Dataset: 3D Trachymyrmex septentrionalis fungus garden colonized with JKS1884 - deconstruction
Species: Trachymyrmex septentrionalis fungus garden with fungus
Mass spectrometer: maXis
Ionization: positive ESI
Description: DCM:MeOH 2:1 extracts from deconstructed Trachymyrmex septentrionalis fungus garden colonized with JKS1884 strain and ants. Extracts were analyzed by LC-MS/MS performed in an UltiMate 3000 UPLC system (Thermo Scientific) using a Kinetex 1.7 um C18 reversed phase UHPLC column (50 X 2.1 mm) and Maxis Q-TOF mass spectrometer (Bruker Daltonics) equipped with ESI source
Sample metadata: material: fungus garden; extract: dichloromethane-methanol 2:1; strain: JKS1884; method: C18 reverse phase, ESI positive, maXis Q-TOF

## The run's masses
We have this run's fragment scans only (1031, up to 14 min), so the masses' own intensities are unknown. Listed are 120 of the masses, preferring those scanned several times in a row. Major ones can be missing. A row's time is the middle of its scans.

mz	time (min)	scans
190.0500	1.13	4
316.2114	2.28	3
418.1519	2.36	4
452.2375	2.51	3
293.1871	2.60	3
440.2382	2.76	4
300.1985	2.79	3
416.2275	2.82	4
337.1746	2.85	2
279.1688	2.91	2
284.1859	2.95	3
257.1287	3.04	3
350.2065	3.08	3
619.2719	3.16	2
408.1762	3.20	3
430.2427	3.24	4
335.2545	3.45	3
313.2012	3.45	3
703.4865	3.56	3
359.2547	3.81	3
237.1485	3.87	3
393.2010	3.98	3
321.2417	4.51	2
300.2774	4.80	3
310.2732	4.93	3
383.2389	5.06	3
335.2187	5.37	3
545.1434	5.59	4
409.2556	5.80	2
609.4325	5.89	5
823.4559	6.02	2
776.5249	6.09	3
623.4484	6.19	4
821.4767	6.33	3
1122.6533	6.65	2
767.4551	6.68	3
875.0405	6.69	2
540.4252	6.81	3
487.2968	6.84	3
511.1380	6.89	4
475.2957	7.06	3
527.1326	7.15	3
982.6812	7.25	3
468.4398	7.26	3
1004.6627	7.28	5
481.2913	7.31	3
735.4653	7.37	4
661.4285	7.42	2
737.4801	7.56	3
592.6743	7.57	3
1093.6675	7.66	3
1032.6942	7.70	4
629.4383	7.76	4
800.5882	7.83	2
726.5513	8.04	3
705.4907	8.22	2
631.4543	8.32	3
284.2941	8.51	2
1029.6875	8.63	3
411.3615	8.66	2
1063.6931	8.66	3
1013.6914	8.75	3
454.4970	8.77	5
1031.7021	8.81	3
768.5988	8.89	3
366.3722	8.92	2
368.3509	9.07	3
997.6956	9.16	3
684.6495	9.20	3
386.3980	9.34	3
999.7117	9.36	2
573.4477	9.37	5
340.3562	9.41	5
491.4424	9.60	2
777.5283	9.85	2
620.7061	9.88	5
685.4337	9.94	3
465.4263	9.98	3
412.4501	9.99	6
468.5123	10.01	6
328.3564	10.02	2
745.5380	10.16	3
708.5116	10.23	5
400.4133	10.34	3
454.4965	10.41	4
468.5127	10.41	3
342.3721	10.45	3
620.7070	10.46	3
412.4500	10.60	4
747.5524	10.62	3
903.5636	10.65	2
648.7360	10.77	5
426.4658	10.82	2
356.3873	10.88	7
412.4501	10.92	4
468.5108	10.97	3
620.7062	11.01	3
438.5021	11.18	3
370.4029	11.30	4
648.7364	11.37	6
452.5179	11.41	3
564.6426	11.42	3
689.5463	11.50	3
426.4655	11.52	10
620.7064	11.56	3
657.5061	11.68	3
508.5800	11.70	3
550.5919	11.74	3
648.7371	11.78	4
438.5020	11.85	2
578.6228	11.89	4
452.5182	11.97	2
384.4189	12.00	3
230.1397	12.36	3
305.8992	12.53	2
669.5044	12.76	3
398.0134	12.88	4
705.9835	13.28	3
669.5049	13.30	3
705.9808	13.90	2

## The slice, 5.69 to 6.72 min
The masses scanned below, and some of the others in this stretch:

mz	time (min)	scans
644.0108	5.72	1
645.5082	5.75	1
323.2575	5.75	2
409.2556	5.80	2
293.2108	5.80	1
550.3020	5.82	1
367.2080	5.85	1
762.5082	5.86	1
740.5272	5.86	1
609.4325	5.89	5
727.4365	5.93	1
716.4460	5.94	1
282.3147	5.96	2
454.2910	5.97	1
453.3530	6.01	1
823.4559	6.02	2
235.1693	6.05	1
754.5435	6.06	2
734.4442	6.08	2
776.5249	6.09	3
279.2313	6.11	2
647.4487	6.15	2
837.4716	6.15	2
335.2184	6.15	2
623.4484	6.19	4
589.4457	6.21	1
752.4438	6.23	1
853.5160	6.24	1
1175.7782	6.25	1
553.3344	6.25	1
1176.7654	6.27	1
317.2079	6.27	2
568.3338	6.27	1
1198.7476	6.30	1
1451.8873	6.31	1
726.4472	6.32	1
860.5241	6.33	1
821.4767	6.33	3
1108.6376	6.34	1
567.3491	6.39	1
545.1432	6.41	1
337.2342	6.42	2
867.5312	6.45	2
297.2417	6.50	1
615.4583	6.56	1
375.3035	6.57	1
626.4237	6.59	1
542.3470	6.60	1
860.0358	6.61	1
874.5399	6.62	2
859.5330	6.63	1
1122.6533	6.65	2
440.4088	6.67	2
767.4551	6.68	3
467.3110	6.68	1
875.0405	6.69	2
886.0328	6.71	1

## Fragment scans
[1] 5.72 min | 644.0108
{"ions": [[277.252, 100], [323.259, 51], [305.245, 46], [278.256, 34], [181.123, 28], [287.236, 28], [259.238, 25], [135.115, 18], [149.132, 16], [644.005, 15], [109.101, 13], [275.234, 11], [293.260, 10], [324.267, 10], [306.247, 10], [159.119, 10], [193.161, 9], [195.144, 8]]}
Low-mass fragments fit 149.132 C11H17+, 109.101 C8H13+. No formula scored well. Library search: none.

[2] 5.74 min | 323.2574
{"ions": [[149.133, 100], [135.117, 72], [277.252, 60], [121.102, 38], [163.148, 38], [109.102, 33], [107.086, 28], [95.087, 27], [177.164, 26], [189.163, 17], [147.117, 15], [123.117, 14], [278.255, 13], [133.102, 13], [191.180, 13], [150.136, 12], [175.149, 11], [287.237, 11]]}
C20H34O3, seen as [M+H]+. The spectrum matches Imbricatolic Acid, C=C1CCC2C(C)(C(=O)O)CCCC2(C)C1CCC(C)CCO (MSI level 2). Regioisomers cannot be ruled out by MS2. (Lipids and lipid-like molecules > Prenol lipids).
Annotated peaks: 287.237: C20H31O+ loss of 2 H2O; 277.252: C19H33O+ loss of CH2O2; 191.180: C14H23+; 177.164: C13H21+; 163.148: C12H19+; 149.133: C11H17+; 147.117: C11H15+; 135.117: C10H15+; 133.102: C10H13+; 123.117: C9H15+; 121.102: C9H13+; 109.102: C8H13+; 107.086: C8H11+

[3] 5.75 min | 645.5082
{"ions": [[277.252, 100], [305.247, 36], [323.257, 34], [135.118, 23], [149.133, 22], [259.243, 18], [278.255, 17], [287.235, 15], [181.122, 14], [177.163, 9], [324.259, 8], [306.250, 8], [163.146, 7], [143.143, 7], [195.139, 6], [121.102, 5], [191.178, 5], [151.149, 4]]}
Elutes with scan 2, and together they fit one molecule, C20H34O3, as [M+H]+ there and [2M+H]+ here. The ion is then C40H69O6+.
Annotated peaks: 323.257: C20H35O3+; 305.247: C20H33O2+; 277.252: C19H33O+; 259.243: C19H31+; 195.139: C12H19O2+; 181.122: C11H17O2+; 177.163: C13H21+; 149.133: C11H17+; 143.143: C9H19O+; 135.118: C10H15+; 121.102: C9H13+

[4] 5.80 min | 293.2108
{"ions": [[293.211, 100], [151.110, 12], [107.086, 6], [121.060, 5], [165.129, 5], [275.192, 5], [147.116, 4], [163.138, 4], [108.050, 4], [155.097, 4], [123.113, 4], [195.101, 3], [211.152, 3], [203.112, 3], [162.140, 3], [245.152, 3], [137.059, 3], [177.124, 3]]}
Best ion formula, uncertain: C18H29O3+.

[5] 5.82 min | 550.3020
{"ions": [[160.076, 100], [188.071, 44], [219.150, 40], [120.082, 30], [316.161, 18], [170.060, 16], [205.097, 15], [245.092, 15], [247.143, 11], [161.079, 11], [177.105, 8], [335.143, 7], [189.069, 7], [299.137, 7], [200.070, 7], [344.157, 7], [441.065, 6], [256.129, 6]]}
Likely formula C30H39N5O5 ([M+H]+, ion C30H40N5O5+). (p = 0.79).
Annotated peaks: 316.161: C12H22N5O5+; 256.129: C11H18N3O4+; 247.143: C14H19N2O2+; 245.092: C13H13N2O3+; 219.150: C13H19N2O+; 205.097: C11H13N2O2+; 200.070: C12H10NO2+; 188.071: C11H10NO2+; 170.060: C11H8NO+; 160.076: C10H10NO+; 120.082: C8H10N+

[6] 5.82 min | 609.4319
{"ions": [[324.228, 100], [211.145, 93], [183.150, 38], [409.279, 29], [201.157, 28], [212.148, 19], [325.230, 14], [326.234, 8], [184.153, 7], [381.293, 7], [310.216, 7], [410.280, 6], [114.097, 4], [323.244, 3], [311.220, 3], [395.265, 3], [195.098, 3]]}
Likely formula C31H56N6O6 ([M+H]+, ion C31H57N6O6+). (p = 0.81).
Annotated peaks: 409.279: C16H37N6O6+; 324.228: C17H30N3O3+; 310.216: C21H28NO+; 211.145: C11H19N2O2+; 183.150: C10H19N2O+
Chance of each structure for C31H56N6O6 [M+H]+: CCC(C)C(NC(=O)C1CCCN1)C(=O)NC(CC(C)C)C(=O)NC(C)(C)C(=O)N1CCCC1C(=O)NC(CO)C(C)C, p=0.13; none of these, p=0.87

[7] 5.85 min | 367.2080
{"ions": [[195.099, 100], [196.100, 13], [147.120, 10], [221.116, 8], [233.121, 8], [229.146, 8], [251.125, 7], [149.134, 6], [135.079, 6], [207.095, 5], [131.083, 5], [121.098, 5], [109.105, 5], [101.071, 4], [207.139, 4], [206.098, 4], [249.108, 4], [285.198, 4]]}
Best ion formula, uncertain: C18H32NaO6+. (p = 0.80).
Annotated peaks: 251.125: C12H20NaO4+; 221.116: C11H18NaO3+; 207.139: C13H19O2+; 195.099: C9H16NaO3+; 135.079: C7H12NaO+

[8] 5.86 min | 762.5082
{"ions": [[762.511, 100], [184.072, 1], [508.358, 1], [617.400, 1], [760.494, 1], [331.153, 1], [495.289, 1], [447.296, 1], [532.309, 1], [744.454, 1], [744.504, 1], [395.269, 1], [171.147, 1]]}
Formula only (level 4): ion C43H73NO8P+; adduct uncertain.
Annotated peaks: 762.511: C43H73NO8P+ (precursor); 617.400: C36H58O6P+; 508.358: C29H51NO4P+; 495.289: C27H44O6P+; 395.269: C22H37NO5+•

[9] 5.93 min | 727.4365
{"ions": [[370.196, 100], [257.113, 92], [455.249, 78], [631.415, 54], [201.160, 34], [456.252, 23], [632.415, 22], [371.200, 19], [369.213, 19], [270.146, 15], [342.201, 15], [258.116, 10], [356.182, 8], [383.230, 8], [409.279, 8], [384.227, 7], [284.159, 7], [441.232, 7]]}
Formula candidates: C37H63N2O12+ 0.12. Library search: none.

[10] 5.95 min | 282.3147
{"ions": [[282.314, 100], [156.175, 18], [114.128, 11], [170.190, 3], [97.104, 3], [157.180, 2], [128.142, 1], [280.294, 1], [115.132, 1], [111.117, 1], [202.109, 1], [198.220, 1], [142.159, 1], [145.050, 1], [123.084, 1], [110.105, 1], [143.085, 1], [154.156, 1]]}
Best ion formula, uncertain: C19H40N+. A better scan would help confirm this. (p = 0.80).
Annotated peaks: 282.314: C19H40N+ (precursor); 170.190: C11H24N+; 156.175: C10H22N+; 114.128: C7H16N+; 111.117: C8H15+

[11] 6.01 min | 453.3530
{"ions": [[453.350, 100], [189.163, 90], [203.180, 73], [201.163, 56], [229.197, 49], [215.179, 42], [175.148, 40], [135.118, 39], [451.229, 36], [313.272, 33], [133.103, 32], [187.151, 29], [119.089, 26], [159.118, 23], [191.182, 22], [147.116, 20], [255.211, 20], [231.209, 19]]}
Low-mass fragments fit 159.118 C12H15+, 147.116 C11H15+. No formula scored well. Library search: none.

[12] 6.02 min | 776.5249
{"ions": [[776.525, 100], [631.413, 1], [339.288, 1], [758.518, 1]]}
[M+Na]+ of C38H71N7O8; a weak lead is Hypocrin NPDG C, CCCCCCCC(=O)NC(C)(C)C(=O)NCC(=O)NC(CC(C)C)C(=O)NC(C)(C)C(=O)NCC(=O)NC(C(=O)NC(CO)CC(C)C)C(C)CC or something close to it. (p = 0.51). Likely class: Polypeptides. This ion alone may not settle the call.
Annotated peaks: 776.525: C38H71N7NaO8+ (precursor); 758.518: C38H69N7NaO7+ loss of H2O; 631.413: C31H56N6NaO6+

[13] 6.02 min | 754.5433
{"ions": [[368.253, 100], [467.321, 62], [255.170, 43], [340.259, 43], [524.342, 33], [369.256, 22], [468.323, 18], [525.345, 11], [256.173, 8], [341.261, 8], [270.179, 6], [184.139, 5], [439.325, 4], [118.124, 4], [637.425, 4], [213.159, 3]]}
Elutes with scan 12, and the two masses fit one molecule, C38H71N7O8, as [M+Na]+ there and [M+H]+ here. [M+H]+ of C38H71N7O8; a weak lead is Hypocrin NPDG C, CCCCCCCC(=O)NC(C)(C)C(=O)NCC(=O)NC(CC(C)C)C(=O)NC(C)(C)C(=O)NCC(=O)NC(C(=O)NC(CO)CC(C)C)C(C)CC or something close to it. (p = 0.52). Likely class: Polypeptides.
Annotated peaks: 340.259: C18H34N3O3+; 255.170: C13H23N2O3+

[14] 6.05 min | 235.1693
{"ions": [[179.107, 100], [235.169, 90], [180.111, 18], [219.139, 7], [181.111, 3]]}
C15H22O2, seen as [M+H]+; assigned to 3,5-Ditert-butyl-4-hydroxybenzaldehyde, CC(C)(C)c1cc(C=O)cc(C(C)(C)C)c1O. (p = 0.91).
Annotated peaks: 235.169: C15H23O2+ (precursor); 219.139: C14H19O2+ loss of CH4; 179.107: C11H15O2+ loss of C4H8
Chance of each structure for C15H22O2 [M+H]+: 3,5-Ditert-butyl-4-hydroxybenzaldehyde, CC(C)(C)c1cc(C=O)cc(C(C)(C)C)c1O, p=0.91; 3,5-Di-tert-butylsalicylaldehyde, CC(C)(C)c1cc(C=O)c(O)c(C(C)(C)C)c1, p=0.05; none of these, p=0.04

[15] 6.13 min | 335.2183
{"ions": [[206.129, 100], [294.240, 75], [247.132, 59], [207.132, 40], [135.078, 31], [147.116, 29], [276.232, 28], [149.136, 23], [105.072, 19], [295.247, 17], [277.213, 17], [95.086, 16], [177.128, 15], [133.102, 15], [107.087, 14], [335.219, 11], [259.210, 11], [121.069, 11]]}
Best ion formula, uncertain: C18H32NaO4+. A better scan would help confirm this.

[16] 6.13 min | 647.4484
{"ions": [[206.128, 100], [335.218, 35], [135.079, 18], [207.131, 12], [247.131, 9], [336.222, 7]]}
Best ion formula, uncertain: C36H64NaO8+. (p = 0.50).
Annotated peaks: 335.218: C18H32NaO4+; 247.131: C13H20NaO3+; 135.079: C7H12NaO+

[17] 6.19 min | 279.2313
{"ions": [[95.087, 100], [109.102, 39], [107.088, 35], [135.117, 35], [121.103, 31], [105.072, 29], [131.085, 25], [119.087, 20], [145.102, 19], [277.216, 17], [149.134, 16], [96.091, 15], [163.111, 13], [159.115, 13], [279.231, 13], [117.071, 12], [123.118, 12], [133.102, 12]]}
Ion formula C18H31O2+; adduct and structure open. A better scan would help confirm this.

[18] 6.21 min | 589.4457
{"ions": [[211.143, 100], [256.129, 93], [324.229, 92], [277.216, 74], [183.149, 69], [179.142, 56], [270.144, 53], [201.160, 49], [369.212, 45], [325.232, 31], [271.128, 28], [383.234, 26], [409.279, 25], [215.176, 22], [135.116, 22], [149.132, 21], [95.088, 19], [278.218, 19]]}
Ion formula C36H61O6+; adduct and structure open. A better scan would help confirm this. Much of the strong signal is not assigned to this ion.

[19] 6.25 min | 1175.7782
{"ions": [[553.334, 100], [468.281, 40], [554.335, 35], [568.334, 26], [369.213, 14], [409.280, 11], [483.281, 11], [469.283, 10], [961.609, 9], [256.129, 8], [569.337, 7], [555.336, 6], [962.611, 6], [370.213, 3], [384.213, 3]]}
Best ion formula, uncertain: C58H103N12O13+. Much of the strong signal is not assigned to this ion.

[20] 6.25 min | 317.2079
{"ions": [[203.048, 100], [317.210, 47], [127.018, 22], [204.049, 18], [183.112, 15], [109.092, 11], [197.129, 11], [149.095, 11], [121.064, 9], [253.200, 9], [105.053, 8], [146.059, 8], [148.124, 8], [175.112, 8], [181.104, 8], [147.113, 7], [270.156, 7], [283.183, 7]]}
Best ion formula, uncertain: C18H30NaO3+. A better scan would help confirm this. Much of the strong signal is not assigned to this ion.

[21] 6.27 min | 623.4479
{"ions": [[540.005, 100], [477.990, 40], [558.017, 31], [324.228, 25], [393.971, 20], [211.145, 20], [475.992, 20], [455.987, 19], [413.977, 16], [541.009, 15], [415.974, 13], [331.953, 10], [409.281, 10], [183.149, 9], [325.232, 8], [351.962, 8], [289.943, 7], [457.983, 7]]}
Best ion formula, uncertain: C32H59N6O6+. A better scan would help confirm this.

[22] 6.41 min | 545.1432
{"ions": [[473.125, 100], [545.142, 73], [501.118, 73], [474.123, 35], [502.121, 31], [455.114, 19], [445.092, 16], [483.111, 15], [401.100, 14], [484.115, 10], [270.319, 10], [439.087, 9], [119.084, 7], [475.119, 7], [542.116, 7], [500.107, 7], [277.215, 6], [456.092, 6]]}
Best ion formula, uncertain: C30H25O10+. (p = 0.51).
Annotated peaks: 545.142: C30H25O10+ (precursor); 501.118: C28H21O9+ loss of C2H4O; 484.115: C28H20O8+•; 483.111: C28H19O8+ loss of C2H6O2; 473.125: C27H21O8+ loss of C3H4O2; 455.114: C27H19O7+ loss of C3H6O3; 445.092: C25H17O8+

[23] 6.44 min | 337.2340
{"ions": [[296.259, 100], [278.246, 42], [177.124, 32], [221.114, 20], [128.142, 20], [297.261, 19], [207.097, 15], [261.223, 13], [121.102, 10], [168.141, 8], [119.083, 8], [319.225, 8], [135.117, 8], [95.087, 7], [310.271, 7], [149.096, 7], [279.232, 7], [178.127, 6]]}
Best ion formula, uncertain: C18H34NaO4+. A better scan would help confirm this. Much of the strong signal is not assigned to this ion.

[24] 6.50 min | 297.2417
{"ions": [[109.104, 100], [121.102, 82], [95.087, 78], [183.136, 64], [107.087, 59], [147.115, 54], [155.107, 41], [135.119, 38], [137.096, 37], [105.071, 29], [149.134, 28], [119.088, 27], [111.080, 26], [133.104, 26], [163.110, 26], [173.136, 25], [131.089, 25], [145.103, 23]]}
Ion formula C18H33O3+; adduct and structure open. A better scan would help confirm this. Much of the strong signal is not assigned to this ion.

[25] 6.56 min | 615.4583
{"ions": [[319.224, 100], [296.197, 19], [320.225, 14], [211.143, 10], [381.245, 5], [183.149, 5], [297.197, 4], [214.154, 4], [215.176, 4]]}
Best ion formula, uncertain: C36H64NaO6+. A better scan would help confirm this. (p = 0.83).
Annotated peaks: 319.224: C18H32NaO3+

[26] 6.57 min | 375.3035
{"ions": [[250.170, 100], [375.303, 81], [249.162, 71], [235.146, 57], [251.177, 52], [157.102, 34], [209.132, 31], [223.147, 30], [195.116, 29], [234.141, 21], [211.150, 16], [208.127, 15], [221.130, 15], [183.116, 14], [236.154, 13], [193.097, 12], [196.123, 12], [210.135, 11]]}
Best ion formula, uncertain: C28H39+. This ion alone may not settle the call.

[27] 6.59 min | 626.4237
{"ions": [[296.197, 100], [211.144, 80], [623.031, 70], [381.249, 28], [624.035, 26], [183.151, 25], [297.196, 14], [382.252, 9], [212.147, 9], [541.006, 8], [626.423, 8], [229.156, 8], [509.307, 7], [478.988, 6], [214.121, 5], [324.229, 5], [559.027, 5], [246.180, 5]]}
Best ion formula, uncertain: C30H56N7O7+. (p = 0.56).
Annotated peaks: 626.423: C30H56N7O7+ (precursor); 509.307: C24H41N6O6+; 324.229: C17H30N3O3+; 297.196: C19H25N2O+; 296.197: C15H26N3O3+; 229.156: C11H21N2O3+; 211.144: C11H19N2O2+
Chance of each structure for C30H55N7O7 [M+H]+: CC(C)CC(CO)NC(=O)C(CCC(N)=O)NC(=O)C(C)(C)NC(=O)C(C)(C)NC(=O)C(CC(C)C)NC(=O)C1CCCN1 (in silico), p=0.10; none of these, p=0.90

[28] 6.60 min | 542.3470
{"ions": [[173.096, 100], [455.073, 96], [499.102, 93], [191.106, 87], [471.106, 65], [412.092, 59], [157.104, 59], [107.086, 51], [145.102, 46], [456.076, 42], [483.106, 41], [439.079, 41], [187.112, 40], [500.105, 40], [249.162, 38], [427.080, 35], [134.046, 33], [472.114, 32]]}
Best ion formula, uncertain: C32H48NO6+. Much of the strong signal is not assigned to this ion.

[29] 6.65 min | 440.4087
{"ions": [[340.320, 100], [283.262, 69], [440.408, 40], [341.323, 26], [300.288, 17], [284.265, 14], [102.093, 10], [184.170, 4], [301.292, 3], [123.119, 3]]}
Ion formula C27H54NO3+; adduct and structure open. A better scan would help confirm this.

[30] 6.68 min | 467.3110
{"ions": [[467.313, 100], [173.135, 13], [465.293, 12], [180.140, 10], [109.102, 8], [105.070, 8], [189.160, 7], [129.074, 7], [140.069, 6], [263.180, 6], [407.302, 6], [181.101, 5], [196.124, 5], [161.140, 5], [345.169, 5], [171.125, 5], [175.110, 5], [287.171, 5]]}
Best ion formula, uncertain: C28H44NaO4+. A better scan would help confirm this.

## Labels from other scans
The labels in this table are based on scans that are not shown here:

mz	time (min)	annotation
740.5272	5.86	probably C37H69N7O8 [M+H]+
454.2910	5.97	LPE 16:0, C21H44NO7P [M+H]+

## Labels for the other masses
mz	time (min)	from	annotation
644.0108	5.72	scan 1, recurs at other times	not assigned (perhaps background, or a peak's tail)
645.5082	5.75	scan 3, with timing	probably [2M+H]+ of the molecule that gives 323.2575 (putatively Imbricatolic Acid)
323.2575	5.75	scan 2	putatively Imbricatolic Acid, C20H34O3 [M+H]+
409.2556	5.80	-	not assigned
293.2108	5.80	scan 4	tentatively C18H29O3+
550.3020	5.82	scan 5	probably C30H39N5O5 [M+H]+
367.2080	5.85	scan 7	tentatively C18H32NaO6+
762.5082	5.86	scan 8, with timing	C43H73NO8P+, though it may just be [M+Na]+ of the molecule that gives 740.5272 (C37H69N7O8)
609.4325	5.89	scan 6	probably C31H56N6O6 [M+H]+
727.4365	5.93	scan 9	not assigned
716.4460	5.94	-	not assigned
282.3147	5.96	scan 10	tentatively C19H40N+
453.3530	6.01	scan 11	not assigned
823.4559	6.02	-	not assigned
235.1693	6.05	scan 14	3,5-Ditert-butyl-4-hydroxybenzaldehyde, C15H22O2 [M+H]+, usually a lab contaminant
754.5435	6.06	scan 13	tentatively Hypocrin NPDG C or an isomer, C38H71N7O8 [M+H]+
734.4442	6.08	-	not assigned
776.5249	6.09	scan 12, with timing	probably [M+Na]+ of the molecule that gives 754.5435 (tentatively Hypocrin NPDG C or an isomer)
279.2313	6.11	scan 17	probably C18H31O2+
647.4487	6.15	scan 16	tentatively C36H64NaO8+
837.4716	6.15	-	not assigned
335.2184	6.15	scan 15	tentatively C18H32NaO4+
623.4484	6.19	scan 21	tentatively C32H59N6O6+
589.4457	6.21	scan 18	probably C36H61O6+ (the spectrum may be mixed)
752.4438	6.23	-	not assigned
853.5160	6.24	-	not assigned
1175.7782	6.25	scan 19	tentatively C58H103N12O13+ (the spectrum may be mixed)
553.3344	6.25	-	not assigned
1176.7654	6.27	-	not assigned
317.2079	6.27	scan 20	tentatively C18H30NaO3+ (the spectrum may be mixed)
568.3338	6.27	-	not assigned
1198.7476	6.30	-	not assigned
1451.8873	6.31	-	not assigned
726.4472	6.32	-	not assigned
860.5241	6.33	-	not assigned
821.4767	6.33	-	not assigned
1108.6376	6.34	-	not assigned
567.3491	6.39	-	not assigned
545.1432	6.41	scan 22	tentatively C30H25O10+
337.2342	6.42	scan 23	tentatively C18H34NaO4+ (the spectrum may be mixed)
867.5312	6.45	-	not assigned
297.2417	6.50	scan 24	probably C18H33O3+ (the spectrum may be mixed)
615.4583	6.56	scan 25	tentatively C36H64NaO6+
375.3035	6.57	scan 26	tentatively C28H39+
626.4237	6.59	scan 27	tentatively C30H56N7O7+
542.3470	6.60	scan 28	tentatively C32H48NO6+ (the spectrum may be mixed)
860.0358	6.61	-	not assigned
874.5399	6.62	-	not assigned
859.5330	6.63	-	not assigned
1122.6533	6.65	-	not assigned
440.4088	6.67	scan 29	probably C27H54NO3+
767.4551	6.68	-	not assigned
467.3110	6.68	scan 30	tentatively C28H44NaO4+
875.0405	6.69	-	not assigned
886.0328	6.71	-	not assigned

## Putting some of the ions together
- At 5.75 min, 2 masses probably come from one molecule, putatively Imbricatolic Acid (C20H34O3): 323.2575 [M+H]+ and 645.5082 [2M+H]+.
- At 6.06 min, 2 masses probably come from one molecule, tentatively Hypocrin NPDG C or an isomer (C38H71N7O8): 754.5435 [M+H]+ and 776.5249 [M+Na]+.